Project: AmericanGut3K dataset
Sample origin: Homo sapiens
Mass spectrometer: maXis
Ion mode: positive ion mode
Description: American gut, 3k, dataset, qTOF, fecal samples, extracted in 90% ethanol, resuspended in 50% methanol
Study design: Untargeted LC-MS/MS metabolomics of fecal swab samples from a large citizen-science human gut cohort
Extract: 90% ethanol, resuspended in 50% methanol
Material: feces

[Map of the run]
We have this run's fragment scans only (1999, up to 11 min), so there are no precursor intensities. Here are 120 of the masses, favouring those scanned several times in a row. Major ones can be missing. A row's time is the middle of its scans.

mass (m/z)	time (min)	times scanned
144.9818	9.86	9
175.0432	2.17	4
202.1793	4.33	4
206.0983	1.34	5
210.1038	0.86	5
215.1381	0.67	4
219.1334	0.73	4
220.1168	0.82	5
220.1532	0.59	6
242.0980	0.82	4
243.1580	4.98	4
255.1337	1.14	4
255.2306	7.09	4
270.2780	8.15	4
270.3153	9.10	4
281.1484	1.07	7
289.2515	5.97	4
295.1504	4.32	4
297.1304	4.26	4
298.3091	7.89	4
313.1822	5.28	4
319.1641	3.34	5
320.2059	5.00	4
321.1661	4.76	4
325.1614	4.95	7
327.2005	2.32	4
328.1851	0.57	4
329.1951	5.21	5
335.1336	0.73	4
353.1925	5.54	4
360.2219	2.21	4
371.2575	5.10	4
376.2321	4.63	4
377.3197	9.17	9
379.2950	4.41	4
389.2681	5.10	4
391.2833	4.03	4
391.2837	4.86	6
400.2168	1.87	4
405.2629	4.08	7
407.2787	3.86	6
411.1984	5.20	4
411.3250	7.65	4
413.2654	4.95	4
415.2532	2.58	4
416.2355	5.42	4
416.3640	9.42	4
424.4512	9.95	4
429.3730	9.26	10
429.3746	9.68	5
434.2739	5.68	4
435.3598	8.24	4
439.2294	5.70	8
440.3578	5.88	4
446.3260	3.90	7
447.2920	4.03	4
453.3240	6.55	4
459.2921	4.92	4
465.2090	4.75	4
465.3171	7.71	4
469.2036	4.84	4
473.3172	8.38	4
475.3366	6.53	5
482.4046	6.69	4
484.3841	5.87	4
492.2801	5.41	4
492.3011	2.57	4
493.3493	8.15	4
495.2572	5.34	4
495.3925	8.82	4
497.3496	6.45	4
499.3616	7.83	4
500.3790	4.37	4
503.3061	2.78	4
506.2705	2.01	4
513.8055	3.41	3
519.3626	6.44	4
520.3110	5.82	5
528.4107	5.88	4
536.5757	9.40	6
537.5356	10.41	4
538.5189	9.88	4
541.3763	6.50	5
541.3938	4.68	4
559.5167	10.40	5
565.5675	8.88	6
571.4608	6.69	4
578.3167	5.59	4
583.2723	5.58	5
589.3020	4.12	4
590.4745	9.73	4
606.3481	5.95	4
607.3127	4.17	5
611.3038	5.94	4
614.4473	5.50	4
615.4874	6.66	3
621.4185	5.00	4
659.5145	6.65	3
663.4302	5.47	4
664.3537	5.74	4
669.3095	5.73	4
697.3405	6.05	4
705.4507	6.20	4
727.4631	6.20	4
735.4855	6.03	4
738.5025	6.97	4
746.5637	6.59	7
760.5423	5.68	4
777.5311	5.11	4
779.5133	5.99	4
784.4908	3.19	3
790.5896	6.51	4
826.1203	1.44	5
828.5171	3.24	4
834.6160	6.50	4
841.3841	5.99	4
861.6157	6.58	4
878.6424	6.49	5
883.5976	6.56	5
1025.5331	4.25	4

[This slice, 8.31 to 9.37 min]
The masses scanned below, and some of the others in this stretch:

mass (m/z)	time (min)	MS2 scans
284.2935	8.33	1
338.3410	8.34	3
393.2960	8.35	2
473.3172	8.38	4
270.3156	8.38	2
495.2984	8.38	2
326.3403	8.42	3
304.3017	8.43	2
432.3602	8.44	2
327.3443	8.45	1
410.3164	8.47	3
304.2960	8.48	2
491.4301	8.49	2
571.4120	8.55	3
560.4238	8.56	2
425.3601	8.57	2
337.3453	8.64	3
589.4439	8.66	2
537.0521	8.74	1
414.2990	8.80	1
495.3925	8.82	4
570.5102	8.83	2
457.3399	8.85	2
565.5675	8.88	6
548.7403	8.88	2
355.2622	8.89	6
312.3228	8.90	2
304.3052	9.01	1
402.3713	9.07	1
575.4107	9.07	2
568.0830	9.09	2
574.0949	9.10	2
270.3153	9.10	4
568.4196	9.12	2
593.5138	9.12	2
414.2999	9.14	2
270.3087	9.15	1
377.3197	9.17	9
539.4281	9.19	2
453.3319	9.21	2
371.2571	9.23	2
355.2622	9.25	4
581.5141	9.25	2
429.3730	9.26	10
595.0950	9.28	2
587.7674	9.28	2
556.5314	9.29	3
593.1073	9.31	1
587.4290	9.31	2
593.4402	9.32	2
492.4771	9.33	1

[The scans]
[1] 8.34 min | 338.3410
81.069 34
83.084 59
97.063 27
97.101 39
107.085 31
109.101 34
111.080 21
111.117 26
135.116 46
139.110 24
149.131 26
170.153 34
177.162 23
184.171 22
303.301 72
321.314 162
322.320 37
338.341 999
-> The ion is C22H44NO+. (p = 1.00). Class: Fatty Acyls.
Peak assignments: 338.341: precursor; 321.314: C22H41O+ (NH3 lost); 303.301: C22H39+ (H2O + NH3 lost); 177.162: C13H21+; 170.153: C10H20NO+; 149.131: C11H17+; 139.110: C9H15O+; 135.116: C10H15+; 111.117: C8H15+; 111.080: C7H11O+; 109.101: C8H13+; 107.085: C8H11+; 97.101: C7H13+; 97.063: C6H9O+; 83.084: C6H11+; 81.069: C6H9+

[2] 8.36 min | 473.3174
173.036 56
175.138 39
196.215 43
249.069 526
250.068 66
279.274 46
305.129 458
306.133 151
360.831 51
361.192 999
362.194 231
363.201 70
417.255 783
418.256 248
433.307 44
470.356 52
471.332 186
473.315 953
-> Likely formula C29H45O3P ([M+H]+, ion C29H46O3P+). (p = 0.91). Class: Benzene and substituted derivatives.
Candidates for C29H45O3P [M+H]+, with the chance of each: CC(C)(C)c1ccc(OP(C)(=O)Oc2ccc(C(C)(C)C)cc2C(C)(C)C)c(C(C)(C)C)c1, p=25%; bis(2,4-ditert-butylphenyl) methyl phosphite, COP(Oc1ccc(C(C)(C)C)cc1C(C)(C)C)Oc1ccc(C(C)(C)C)cc1C(C)(C)C, p=14%; Cc1cc(C(C)(C)C)c(OP(O)Oc2ccc(C(C)(C)C)cc2C(C)(C)C)c(C(C)(C)C)c1, p=11%; something else, p=50%
Peak assignments: 473.315: precursor; 417.255: C25H38O3P+ (C4H8 lost); 361.192: C21H30O3P+; 305.129: C17H22O3P+; 173.036: C7H10O3P+

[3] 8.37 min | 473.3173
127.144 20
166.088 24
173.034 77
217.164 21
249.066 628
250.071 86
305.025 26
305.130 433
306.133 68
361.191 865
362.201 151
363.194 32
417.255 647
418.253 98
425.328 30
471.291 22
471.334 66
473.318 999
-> Likely formula C29H45O3P ([M+H]+, ion C29H46O3P+). (p = 0.92). Class: Benzene and substituted derivatives.
Candidates for C29H45O3P [M+H]+, with the chance of each: CC(C)(C)c1ccc(OP(C)(=O)Oc2ccc(C(C)(C)C)cc2C(C)(C)C)c(C(C)(C)C)c1, p=25%; bis(2,4-ditert-butylphenyl) methyl phosphite, COP(Oc1ccc(C(C)(C)C)cc1C(C)(C)C)Oc1ccc(C(C)(C)C)cc1C(C)(C)C, p=14%; Cc1cc(C(C)(C)C)c(OP(O)Oc2ccc(C(C)(C)C)cc2C(C)(C)C)c(C(C)(C)C)c1, p=11%; something else, p=50%
Peak assignments: 473.318: precursor; 417.255: C25H38O3P+ (C4H8 lost); 361.191: C21H30O3P+; 305.130: C17H22O3P+; 249.066: C13H14O3P+; 173.034: C7H10O3P+

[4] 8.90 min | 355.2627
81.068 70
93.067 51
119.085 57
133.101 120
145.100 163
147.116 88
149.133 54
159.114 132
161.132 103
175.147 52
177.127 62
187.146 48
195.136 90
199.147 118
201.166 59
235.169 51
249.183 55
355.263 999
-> The ion is C24H35O2+. (p = 0.99). Class: Steroids and steroid derivatives.
Candidates for C24H38O4 [M+H-2H2O]+, with the chance of each: CC(CCC(=O)O)C1CCC2C3CC(=O)C4CC(O)CCC4(C)C3CCC12C, p=6%; 3beta,7beta-Dihydroxychol-5-en-24-oic Acid, CC(CCC(=O)O)C1CCC2C3C(O)C=C4CC(O)CCC4(C)C3CCC12C, p=5%; something else, p=89%
Peak assignments: 355.263: precursor; 249.183: C16H25O2+; 235.169: C15H23O2+; 199.147: C15H19+; 195.136: C12H19O2+; 187.146: C14H19+; 177.127: C12H17O+; 175.147: C13H19+; 161.132: C12H17+; 147.116: C11H15+; 145.100: C11H13+; 133.101: C10H13+; 119.085: C9H11+

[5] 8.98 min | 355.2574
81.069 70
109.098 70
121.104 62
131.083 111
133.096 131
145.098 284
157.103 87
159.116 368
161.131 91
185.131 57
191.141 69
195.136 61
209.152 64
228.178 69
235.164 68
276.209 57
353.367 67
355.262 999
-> Fragments with one fitting formula: 161.131 C12H17+, 81.069 C6H9+. Formula: undetermined. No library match.

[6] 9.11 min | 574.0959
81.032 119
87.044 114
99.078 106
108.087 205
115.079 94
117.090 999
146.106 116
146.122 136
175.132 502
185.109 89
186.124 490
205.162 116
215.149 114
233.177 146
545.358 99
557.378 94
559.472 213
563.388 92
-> Fragments with one fitting formula: 117.090 C6H13O2+, 87.044 C4H7O2+. Formula: undetermined. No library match.

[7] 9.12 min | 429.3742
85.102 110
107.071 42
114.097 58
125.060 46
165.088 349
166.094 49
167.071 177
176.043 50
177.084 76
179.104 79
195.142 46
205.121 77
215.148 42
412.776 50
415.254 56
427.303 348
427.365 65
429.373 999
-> Fragments with one fitting formula: 125.060 C7H9O2+. Formula: undetermined. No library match.

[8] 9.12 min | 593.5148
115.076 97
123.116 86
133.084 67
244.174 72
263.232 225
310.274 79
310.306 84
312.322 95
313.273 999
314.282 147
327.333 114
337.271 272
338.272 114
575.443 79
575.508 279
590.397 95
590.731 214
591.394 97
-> Likely formula C37H68O5 ([M+H]+, ion C37H69O5+). (p = 0.74). Class: Glycerolipids.
Peak assignments: 337.271: C21H37O3+; 313.273: C19H37O3+; 123.116: C9H15+

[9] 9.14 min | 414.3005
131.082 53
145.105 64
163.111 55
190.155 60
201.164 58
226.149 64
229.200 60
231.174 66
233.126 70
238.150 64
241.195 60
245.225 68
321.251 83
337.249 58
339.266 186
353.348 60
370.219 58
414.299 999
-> Tentative composition C26H40NO3+.

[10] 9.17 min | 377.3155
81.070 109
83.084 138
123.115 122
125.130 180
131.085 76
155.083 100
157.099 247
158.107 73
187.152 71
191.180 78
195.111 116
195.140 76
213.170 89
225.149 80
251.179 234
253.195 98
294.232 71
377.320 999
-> Fragments with one fitting formula: 157.099 C12H13+, 131.085 C10H11+, 81.070 C6H9+. Formula: undetermined. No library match.

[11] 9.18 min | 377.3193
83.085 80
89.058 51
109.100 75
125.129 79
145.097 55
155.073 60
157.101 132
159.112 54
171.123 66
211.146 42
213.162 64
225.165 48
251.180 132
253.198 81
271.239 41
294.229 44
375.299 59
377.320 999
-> Tentative composition C28H41+.

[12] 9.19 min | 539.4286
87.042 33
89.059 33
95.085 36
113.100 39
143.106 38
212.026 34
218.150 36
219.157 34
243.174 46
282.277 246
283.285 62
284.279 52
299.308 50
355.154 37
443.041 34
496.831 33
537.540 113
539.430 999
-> Fragments with one fitting formula: 143.106 C8H15O2+, 95.085 C7H11+, 89.059 C4H9O2+. Formula: undetermined. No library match.

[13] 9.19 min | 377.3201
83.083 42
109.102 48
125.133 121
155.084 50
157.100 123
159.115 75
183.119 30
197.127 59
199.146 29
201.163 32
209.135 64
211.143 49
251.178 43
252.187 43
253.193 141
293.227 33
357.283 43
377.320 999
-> Tentative composition C28H41+.

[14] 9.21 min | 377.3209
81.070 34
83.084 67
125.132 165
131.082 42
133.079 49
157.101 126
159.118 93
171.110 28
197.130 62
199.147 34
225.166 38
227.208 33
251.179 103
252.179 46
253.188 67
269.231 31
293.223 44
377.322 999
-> Formula candidates: C28H41+ 0.69. Under C28H41+: fragments: 293.223 C22H29+, 251.179 C19H23+, 199.147 C15H19+, 157.101 C12H13+, 125.132 C9H17+, 83.084 C6H11+, 81.070 C6H9+. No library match.

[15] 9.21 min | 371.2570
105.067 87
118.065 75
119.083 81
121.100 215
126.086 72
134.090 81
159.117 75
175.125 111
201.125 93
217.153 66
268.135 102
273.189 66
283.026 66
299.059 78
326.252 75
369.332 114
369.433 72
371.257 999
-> Fragments with one fitting formula: 121.100 C9H13+, 118.065 C8H8N+. Formula: undetermined. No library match.

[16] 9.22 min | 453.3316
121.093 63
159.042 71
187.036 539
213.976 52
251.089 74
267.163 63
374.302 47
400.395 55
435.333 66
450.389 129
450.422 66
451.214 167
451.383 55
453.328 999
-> Tentative composition C23H50O6P+. A better scan would help confirm this.

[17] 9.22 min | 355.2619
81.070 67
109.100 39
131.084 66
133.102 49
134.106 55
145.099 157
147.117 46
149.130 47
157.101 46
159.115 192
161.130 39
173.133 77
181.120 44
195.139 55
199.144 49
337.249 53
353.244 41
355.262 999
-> Tentative composition C24H35O2+.

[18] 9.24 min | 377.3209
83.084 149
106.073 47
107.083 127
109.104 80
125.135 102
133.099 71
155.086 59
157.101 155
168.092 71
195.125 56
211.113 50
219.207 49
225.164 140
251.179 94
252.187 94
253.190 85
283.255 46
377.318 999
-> Likely formula C28H44O2 ([M+H-2H2O]+, ion C28H41+).

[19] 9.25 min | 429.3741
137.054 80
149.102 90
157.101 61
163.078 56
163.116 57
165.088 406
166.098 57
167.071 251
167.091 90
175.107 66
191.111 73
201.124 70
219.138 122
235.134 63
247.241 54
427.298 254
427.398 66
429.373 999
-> The ion is C29H49O2+. A better scan would help confirm this.

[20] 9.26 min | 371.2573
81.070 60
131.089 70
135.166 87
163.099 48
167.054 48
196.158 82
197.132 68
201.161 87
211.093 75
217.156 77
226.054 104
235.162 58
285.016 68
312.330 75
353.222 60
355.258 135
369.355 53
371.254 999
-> Tentative composition C24H35O3+.

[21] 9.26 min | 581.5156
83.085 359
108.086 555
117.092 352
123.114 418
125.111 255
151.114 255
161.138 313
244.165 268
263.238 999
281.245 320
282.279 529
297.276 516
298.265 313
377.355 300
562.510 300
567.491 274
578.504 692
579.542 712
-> The ion is C36H69O5+. A better scan would help confirm this.

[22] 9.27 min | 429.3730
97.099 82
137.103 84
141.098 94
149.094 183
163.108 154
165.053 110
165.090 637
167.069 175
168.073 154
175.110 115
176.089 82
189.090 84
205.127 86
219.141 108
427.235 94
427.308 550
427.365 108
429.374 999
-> Formula: undetermined. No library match.

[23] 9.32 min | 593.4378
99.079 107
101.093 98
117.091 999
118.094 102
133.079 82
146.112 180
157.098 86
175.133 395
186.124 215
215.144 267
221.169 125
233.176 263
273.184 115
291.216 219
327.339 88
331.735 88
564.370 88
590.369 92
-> A weak lead: HexCer 24:1;O3, C30H57NO9, [M+NH4]+. A better scan would help confirm this. (p = 0.69).
Peak assignments: 291.216: C15H31O5+; 273.184: C18H25O2+; 233.176: C15H23NO+•; 117.091: C6H13O2+; 99.079: C6H11O+

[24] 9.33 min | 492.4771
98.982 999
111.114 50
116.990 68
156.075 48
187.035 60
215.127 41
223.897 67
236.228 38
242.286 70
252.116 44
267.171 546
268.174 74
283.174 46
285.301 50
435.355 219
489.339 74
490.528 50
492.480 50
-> The ion is C32H62NO2+. A better scan would help confirm this. Some main peaks are unassigned, so the spectrum may be mixed.

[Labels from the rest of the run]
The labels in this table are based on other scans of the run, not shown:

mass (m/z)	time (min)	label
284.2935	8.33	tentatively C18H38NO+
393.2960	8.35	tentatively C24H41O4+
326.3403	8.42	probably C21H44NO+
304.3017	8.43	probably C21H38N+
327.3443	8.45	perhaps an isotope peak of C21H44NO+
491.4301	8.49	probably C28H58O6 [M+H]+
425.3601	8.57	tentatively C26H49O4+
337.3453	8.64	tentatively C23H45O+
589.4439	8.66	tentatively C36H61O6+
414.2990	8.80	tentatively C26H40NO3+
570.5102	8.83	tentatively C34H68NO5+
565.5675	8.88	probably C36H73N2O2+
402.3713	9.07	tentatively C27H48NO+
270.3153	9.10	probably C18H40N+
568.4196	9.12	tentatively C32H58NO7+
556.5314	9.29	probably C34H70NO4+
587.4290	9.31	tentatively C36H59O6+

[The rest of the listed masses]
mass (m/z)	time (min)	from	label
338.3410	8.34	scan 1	C22H44NO+
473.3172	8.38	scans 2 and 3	probably C29H45O3P [M+H]+
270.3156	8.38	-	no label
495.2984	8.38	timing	probably [M+Na]+ of the molecule that gives 473.3172 (C29H45O3P)
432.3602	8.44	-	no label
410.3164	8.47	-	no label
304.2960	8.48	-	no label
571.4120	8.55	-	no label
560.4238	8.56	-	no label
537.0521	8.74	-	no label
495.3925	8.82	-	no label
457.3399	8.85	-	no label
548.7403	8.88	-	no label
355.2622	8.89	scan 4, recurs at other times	C24H35O2+ (perhaps background, or a peak's tail)
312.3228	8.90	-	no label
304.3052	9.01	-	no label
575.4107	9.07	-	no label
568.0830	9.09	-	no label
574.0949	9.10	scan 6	no label
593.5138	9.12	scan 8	probably C37H68O5 [M+H]+
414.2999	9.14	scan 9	tentatively C26H40NO3+
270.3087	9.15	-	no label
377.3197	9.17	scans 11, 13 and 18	probably C28H44O2 [M+H-2H2O]+
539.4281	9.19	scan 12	no label
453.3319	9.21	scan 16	tentatively C23H50O6P+
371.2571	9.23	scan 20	tentatively C24H35O3+
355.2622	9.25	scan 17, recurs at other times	tentatively C24H35O2+ (perhaps background, or a peak's tail)
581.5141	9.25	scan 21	probably C36H69O5+
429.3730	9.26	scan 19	probably C29H49O2+
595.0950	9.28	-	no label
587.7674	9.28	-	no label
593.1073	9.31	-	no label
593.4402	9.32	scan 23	tentatively HexCer 24:1;O3, C30H57NO9 [M+NH4]+
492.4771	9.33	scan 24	probably C32H62NO2+ (the spectrum may be mixed)

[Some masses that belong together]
- At 8.38 min, 2 masses probably come from one molecule, C29H45O3P: 473.3172 [M+H]+ and 495.2984 [M+Na]+.